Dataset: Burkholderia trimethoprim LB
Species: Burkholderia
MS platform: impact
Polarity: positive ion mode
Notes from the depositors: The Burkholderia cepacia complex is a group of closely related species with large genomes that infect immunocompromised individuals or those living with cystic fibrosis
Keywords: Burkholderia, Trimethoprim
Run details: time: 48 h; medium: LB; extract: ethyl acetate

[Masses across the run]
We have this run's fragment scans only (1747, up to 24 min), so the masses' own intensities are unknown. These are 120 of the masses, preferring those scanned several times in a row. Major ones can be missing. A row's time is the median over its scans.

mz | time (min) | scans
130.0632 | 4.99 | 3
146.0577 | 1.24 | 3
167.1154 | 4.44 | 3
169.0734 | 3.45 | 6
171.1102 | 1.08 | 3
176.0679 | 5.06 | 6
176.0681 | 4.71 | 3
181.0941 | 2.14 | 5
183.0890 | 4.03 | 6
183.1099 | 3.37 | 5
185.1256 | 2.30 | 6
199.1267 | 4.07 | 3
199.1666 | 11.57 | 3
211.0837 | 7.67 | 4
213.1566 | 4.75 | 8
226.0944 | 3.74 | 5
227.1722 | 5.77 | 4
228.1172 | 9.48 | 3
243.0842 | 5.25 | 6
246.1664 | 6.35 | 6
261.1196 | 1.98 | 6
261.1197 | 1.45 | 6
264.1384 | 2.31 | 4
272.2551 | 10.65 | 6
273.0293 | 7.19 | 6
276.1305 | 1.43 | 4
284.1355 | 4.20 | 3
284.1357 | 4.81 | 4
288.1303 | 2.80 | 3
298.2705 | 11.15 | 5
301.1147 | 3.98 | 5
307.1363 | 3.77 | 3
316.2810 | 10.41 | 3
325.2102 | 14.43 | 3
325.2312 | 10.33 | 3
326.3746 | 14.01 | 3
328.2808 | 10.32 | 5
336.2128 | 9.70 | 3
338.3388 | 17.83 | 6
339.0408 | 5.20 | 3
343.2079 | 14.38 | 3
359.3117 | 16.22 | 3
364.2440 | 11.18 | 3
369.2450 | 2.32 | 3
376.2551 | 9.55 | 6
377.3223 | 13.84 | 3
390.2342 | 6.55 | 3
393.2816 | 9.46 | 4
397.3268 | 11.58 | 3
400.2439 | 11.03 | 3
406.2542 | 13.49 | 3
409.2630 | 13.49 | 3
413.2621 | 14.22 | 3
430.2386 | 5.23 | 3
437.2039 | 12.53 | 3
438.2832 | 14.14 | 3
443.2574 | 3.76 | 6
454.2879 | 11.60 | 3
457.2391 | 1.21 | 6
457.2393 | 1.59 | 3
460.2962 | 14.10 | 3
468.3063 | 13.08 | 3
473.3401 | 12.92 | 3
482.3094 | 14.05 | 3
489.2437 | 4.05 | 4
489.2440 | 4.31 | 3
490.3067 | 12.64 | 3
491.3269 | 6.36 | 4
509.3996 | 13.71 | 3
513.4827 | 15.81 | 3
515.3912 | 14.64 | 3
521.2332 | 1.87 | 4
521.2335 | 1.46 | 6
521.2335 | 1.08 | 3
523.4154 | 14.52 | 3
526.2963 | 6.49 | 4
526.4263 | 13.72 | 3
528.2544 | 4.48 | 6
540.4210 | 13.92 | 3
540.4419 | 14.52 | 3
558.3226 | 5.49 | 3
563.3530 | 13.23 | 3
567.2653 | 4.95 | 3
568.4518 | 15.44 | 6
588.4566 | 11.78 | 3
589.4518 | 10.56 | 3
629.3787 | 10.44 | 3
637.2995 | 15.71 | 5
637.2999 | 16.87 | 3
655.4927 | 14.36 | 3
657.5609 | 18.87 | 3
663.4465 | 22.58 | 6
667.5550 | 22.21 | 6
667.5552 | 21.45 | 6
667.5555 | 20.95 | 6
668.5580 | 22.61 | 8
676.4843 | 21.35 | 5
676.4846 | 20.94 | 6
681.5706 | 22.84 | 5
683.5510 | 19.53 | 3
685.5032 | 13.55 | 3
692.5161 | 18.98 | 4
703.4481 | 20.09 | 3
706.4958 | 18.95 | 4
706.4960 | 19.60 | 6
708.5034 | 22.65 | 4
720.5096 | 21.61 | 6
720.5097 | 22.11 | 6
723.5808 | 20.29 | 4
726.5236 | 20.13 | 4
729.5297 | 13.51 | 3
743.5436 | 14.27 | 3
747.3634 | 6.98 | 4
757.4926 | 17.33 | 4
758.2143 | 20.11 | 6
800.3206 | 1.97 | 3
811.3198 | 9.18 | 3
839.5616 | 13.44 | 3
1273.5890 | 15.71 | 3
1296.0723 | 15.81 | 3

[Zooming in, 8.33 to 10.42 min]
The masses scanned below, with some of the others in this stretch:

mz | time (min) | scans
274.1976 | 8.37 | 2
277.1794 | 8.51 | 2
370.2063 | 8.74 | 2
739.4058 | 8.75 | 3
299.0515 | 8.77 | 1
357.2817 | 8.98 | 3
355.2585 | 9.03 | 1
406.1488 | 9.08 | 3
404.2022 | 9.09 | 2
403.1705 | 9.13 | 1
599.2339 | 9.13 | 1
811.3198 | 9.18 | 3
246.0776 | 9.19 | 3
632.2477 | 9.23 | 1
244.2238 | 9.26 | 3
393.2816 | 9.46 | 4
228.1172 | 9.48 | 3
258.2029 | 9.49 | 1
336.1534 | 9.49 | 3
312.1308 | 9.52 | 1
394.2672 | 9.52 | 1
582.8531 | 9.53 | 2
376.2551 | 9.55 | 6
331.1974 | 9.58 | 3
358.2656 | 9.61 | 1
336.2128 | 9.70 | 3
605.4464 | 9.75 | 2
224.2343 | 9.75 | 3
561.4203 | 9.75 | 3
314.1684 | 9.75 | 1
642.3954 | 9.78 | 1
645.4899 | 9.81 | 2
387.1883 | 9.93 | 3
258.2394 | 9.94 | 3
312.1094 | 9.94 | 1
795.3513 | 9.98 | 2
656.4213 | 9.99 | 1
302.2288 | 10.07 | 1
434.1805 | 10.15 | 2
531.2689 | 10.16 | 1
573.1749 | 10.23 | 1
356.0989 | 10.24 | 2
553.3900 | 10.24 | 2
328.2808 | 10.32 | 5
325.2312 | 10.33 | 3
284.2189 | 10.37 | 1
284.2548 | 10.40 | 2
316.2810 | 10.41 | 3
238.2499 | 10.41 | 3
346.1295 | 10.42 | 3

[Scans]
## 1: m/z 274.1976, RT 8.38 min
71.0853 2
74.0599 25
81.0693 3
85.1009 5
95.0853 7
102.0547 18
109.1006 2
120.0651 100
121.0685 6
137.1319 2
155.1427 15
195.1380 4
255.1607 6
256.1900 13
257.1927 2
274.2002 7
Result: Low-mass fragments fit 74.0599 C3H8NO+. Formula: undetermined. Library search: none.

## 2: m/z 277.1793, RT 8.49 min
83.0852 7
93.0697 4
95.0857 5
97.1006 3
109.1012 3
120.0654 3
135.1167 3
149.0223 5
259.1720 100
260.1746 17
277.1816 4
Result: Best ion formula, uncertain: C17H25O3+. This spectrum alone may not be enough to confirm it.

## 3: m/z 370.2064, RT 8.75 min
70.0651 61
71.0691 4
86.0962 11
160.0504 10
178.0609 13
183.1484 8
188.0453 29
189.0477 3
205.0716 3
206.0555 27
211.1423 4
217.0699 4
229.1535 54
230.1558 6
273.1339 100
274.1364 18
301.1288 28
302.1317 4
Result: Low-mass fragments fit 86.0962 C5H12N+, 70.0651 C4H8N+. Possible markers: 70.0651 (proline immonium). Formula: undetermined. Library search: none.

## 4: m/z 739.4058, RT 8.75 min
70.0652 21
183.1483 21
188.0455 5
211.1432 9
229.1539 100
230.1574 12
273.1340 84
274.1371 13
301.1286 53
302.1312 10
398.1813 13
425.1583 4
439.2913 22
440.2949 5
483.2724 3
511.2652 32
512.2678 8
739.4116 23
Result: Assigned product ions: 229.1539 C11H21N2O3+, 211.1432 C11H19N2O2+, 183.1483 C10H19N2O+, 70.0652 C4H8N+. Ion C37H55N8O8+, likely [M+H]+ of C37H54N8O8; structure open.

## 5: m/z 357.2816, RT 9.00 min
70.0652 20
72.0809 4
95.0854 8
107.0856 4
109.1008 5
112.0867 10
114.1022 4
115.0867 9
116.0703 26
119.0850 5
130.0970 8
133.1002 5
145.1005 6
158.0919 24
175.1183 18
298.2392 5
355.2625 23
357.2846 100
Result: Assigned product ions: 175.1183 C6H15N4O2+, 158.0919 C6H12N3O2+, 116.0703 C5H10NO2+, 115.0867 C5H11N2O+, 112.0867 C5H10N3+, 70.0652 C4H8N+. Likely Arg-C12:0, CCCCCCCCCCCC(=O)NC(CCCNC(=N)N)C(=O)O or a close isomer (C18H36N4O3, [M+H]+). Class: Carboxylic acids and derivatives.
Candidates for C18H36N4O3 [M+H]+, with the chance of each: Arg-C12:0, CCCCCCCCCCCC(=O)NC(CCCNC(=N)N)C(=O)O (0.18) | other (0.82)

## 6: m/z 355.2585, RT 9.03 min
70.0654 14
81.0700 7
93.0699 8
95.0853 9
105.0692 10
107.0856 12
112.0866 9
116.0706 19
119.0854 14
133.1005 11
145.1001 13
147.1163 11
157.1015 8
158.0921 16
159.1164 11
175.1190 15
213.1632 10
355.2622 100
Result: Candidate ion formulas, none certain: C19H35N2O4+ 0.51. If right, neutral C19H34N2O4, [M+H]+. Under C19H35N2O4+: assigned ions: 116.0706 C5H10NO2+, 70.0654 C4H8N+. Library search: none.

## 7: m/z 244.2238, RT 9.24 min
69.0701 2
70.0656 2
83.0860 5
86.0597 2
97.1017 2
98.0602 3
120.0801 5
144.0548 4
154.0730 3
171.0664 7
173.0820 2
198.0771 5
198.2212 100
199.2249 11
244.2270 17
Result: Fragments: 198.2212 C13H28N+, 83.0860 C6H11+. Ion C14H30NO2+, likely [M+H]+ of C14H29NO2; structure open. Class: Carboxylic acids and derivatives.
Candidates for C14H29NO2 [M+H]+, with the chance of each: 2-Amino-tetradecanoic acid, CCCCCCCCCCCCC(N)C(=O)O (0.45) | CC(C)CCCCCCCCCC(N)C(=O)O (in silico) (0.06) | other (0.49)

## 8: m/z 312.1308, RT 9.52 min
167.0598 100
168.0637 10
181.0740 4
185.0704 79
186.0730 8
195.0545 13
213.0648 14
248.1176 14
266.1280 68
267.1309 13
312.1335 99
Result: Peaks explained: 266.1280 C16H16N3O+, 213.0648 C12H9N2O2+, 185.0704 C11H9N2O+, 167.0598 C11H7N2+. [M+H]+ of C17H17N3O3; best candidate, uncertain: CC(C)C(NC(=O)c1cc2c(cn1)[nH]c1ccccc12)C(=O)O.
Candidates for C17H17N3O3 [M+H]+, with the chance of each: CC(C)C(NC(=O)c1cc2c(cn1)[nH]c1ccccc12)C(=O)O (0.58) | CC(C)C(NC(=O)c1nccc2c1[nH]c1ccccc12)C(=O)O (in silico) (0.05) | other (0.37)

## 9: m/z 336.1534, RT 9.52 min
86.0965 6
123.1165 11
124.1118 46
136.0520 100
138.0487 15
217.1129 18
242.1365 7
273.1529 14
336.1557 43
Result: Best ion formula, uncertain: C19H23NNaO3+. Another ion of the same compound would help confirm this.

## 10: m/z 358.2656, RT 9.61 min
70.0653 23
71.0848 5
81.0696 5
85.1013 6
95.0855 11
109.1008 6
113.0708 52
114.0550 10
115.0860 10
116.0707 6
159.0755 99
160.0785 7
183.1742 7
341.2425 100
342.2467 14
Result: Assigned ions: 341.2425 C18H33N2O4+, 159.0755 C6H11N2O3+. [M+H]+ of C18H35N3O4; a weak lead is Citrulline-C12:0, CCCCCCCCCCCC(=O)NC(CCCNC(N)=O)C(=O)O or something close to it. This structure is predicted, not taken from a compound database.

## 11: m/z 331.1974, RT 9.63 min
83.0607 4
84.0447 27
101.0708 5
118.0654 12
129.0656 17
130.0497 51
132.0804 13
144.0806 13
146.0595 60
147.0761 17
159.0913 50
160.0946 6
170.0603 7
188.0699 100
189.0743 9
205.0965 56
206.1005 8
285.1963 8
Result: Low-mass fragments fit 144.0806 C10H10N+, 130.0497 C5H8NO3+, 118.0654 C8H8N+, 84.0447 C4H6NO+. Possible markers: 84.0447 (glutamate or glutamine fragment). Formula: undetermined. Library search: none.

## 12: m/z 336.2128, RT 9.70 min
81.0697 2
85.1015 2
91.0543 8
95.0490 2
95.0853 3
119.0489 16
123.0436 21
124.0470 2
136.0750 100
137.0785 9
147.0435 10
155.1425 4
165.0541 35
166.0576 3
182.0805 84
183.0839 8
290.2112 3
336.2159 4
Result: Assigned product ions: 182.0805 C9H12NO3+, 136.0750 C8H10NO+. [M+H]+ of C19H29NO4, probably C10:0 N-Acyl Tyrosine, CCCCCCCCCC(=O)NC(Cc1ccc(O)cc1)C(=O)O.
Candidates for C19H29NO4 [M+H]+, with the chance of each: C10:0 N-Acyl Tyrosine, CCCCCCCCCC(=O)NC(Cc1ccc(O)cc1)C(=O)O (0.77) | other (0.23)

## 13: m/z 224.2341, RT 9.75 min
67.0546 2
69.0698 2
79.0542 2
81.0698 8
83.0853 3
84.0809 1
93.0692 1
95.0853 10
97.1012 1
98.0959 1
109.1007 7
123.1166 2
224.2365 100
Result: Formula: undetermined. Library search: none.

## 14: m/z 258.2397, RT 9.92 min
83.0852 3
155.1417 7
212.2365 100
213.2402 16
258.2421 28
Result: Assigned product ions: 212.2365 C14H30N+, 155.1417 C10H19O+. Best ion formula, uncertain: C15H32NO2+.

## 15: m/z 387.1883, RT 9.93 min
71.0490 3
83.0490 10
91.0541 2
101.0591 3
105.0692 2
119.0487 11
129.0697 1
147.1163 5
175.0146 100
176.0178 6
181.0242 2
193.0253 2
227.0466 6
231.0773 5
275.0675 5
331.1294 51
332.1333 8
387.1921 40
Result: Assigned product ions: 331.1294 C15H24O6P+, 275.0675 C11H16O6P+, 227.0466 C10H12O4P+, 175.0146 C6H8O4P+, 119.0487 C8H7O+, 83.0490 C5H7O+. Best ion formula, uncertain: C19H32O6P+.
Candidates for C19H31O6P [M+H]+, with the chance of each: CC(C)(C)c1ccc(OP2(=O)OCC(CO)(CO)CO2)c(C(C)(C)C)c1 (in silico) (0.18) | other (0.82)

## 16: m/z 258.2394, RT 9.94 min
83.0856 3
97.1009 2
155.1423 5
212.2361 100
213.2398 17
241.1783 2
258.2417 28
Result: Fragments: 212.2361 C14H30N+, 155.1423 C10H19O+. Best ion formula, uncertain: C15H32NO2+.

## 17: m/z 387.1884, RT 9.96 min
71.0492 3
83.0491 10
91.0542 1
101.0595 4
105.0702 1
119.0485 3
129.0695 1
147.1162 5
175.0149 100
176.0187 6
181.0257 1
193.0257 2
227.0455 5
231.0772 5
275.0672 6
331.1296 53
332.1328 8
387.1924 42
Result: Fragment formulas: 331.1296 C17H19N2O5+, 83.0491 C5H7O+. Best ion formula, uncertain: C21H27N2O5+.

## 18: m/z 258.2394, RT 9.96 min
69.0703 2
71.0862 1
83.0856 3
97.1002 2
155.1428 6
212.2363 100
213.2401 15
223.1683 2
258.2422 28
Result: Fragment formulas: 212.2363 C14H30N+, 155.1428 C10H19O+. Best ion formula, uncertain: C15H32NO2+.

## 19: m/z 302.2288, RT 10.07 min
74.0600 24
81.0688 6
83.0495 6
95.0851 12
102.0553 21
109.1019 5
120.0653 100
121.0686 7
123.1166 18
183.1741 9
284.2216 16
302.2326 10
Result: Peaks explained: 123.1166 C9H15+, 120.0653 C4H10NO3+, 102.0553 C4H8NO2+, 74.0600 C3H8NO+. Ion C16H32NO4+, likely [M+H]+ of C16H31NO4; structure open.

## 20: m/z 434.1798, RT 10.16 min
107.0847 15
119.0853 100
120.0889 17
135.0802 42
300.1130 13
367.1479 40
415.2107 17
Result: Low-mass fragments fit 119.0853 C9H11+. Formula: undetermined. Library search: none.

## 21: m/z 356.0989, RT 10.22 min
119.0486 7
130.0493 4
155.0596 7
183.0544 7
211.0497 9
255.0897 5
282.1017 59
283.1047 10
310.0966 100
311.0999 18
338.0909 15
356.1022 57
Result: Fragment formulas: 338.0909 C21H12N3O2+, 310.0966 C20H12N3O+, 282.1017 C19H12N3+, 211.0497 C12H7N2O2+. [M+H]+ of C21H13N3O3; a weak lead is Pityriacitrin B, O=C(O)c1cc2c([nH]c3ccccc32)c(C(=O)c2c[nH]c3ccccc23)n1 or something close to it.
Candidates for C21H13N3O3 [M+H]+, with the chance of each: Pityriacitrin B, O=C(O)c1cc2c([nH]c3ccccc32)c(C(=O)c2c[nH]c3ccccc23)n1 (0.35) | O=C(O)c1cc2c([nH]c3ccccc32)c(=O)c(-c2c[nH]c3ccccc23)n1 (0.10) | other (0.55)

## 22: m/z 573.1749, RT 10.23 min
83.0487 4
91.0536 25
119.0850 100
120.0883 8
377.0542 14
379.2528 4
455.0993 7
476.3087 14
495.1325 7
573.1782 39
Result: Candidate ion formulas, none certain: C20H33N2O17+ 0.15. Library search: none.

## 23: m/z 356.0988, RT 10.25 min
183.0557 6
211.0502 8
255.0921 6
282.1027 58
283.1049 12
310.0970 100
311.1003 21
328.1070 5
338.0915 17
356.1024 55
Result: Fragments: 338.0915 C21H12N3O2+, 310.0970 C20H12N3O+, 282.1027 C19H12N3+. [M+H]+ of C21H13N3O3; a weak lead is Pityriacitrin B, O=C(O)c1cc2c([nH]c3ccccc32)c(C(=O)c2c[nH]c3ccccc23)n1 or something close to it.
Candidates for C21H13N3O3 [M+H]+, with the chance of each: Pityriacitrin B, O=C(O)c1cc2c([nH]c3ccccc32)c(C(=O)c2c[nH]c3ccccc23)n1 (0.35) | O=C(O)c1cc2c([nH]c3ccccc32)c(=O)c(-c2c[nH]c3ccccc23)n1 (0.10) | other (0.55)

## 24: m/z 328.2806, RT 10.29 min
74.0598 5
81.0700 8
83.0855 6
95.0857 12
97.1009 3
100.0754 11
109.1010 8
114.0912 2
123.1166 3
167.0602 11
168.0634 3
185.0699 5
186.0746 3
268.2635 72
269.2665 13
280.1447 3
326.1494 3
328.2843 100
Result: Assigned product ions: 268.2635 C17H34NO+, 95.0857 C7H11+. Best ion formula, uncertain: C19H38NO3+.

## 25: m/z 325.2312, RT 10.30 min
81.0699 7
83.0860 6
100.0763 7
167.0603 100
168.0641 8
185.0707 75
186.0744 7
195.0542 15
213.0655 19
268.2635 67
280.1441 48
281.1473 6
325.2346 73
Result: Low-mass fragments fit 83.0860 C6H11+, 81.0699 C6H9+. Formula: undetermined. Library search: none.

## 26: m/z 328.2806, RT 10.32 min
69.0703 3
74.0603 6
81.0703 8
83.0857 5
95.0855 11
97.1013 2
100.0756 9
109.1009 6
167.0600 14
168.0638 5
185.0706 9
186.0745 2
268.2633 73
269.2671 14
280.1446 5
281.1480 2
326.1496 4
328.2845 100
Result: Fragments: 268.2633 C17H34NO+, 109.1009 C8H13+, 100.0756 C5H10NO+, 95.0855 C7H11+, 81.0703 C6H9+, 74.0603 C3H8NO+. Best ion formula, uncertain: C19H38NO3+.

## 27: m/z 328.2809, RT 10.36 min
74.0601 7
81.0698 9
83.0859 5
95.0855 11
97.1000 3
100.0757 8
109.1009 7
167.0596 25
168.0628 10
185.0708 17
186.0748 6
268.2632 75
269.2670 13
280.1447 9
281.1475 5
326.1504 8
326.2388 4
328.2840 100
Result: Assigned product ions: 268.2632 C17H34NO+, 109.1009 C8H13+, 100.0757 C5H10NO+, 95.0855 C7H11+, 81.0698 C6H9+, 74.0601 C3H8NO+. Best ion formula, uncertain: C19H38NO3+.

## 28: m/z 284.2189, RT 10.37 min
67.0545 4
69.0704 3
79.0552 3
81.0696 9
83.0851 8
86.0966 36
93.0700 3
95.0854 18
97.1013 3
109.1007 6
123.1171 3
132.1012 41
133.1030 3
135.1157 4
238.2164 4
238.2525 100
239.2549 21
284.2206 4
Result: Ion C16H30NO3+, likely [M+H]+ of C16H29NO3; structure open.

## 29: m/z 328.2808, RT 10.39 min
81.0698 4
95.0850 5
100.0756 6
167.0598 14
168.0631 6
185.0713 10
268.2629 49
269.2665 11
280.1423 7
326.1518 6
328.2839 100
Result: Best ion formula, uncertain: C19H38NO3+.

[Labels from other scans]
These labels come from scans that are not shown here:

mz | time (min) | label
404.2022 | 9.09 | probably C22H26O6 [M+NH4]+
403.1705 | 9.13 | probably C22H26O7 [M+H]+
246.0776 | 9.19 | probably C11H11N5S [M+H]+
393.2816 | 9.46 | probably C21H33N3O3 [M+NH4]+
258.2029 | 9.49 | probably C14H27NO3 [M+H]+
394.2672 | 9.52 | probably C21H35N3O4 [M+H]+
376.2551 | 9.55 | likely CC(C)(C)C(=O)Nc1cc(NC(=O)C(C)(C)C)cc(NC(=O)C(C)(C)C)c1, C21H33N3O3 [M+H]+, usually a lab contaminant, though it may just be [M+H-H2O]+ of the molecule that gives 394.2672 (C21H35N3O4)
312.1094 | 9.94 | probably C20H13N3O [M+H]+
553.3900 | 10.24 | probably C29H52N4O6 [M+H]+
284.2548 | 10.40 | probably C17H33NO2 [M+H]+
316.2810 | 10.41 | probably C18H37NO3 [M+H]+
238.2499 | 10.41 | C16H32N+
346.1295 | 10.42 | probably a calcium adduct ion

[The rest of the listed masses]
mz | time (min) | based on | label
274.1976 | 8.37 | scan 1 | unassigned
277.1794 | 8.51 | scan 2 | tentatively C17H25O3+
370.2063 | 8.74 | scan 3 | unassigned
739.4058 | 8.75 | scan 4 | probably C37H54N8O8 [M+H]+
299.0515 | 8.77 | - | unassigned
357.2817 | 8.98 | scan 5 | likely Arg-C12:0 or an isomer, C18H36N4O3 [M+H]+
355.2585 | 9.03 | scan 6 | unassigned
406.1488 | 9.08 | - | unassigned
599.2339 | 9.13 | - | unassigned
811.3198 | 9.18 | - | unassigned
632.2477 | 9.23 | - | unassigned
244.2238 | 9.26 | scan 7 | probably C14H29NO2 [M+H]+
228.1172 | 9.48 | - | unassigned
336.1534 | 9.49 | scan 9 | tentatively C19H23NNaO3+
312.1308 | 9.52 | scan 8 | tentatively CC(C)C(NC(=O)c1cc2c(cn1)[nH]c1ccccc12)C(=O)O, C17H17N3O3 [M+H]+
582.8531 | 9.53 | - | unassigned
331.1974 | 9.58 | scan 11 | unassigned
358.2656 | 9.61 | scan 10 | tentatively Citrulline-C12:0 or an isomer, C18H35N3O4 [M+H]+
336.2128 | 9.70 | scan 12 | likely C10:0 N-Acyl Tyrosine, C19H29NO4 [M+H]+
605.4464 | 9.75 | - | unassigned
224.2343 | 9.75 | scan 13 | unassigned
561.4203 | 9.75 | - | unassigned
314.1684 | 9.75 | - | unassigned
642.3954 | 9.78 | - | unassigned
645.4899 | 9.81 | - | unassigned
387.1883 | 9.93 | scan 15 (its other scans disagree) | tentatively C19H32O6P+
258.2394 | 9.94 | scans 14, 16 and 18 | tentatively C15H32NO2+
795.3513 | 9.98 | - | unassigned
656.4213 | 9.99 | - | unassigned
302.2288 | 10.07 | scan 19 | probably C16H31NO4 [M+H]+
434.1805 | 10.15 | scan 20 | unassigned
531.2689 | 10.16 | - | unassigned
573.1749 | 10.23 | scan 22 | unassigned
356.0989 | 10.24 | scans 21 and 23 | tentatively Pityriacitrin B or an isomer, C21H13N3O3 [M+H]+
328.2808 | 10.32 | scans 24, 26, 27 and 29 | tentatively C19H38NO3+
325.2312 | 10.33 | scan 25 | unassigned
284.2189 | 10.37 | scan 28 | probably C16H29NO3 [M+H]+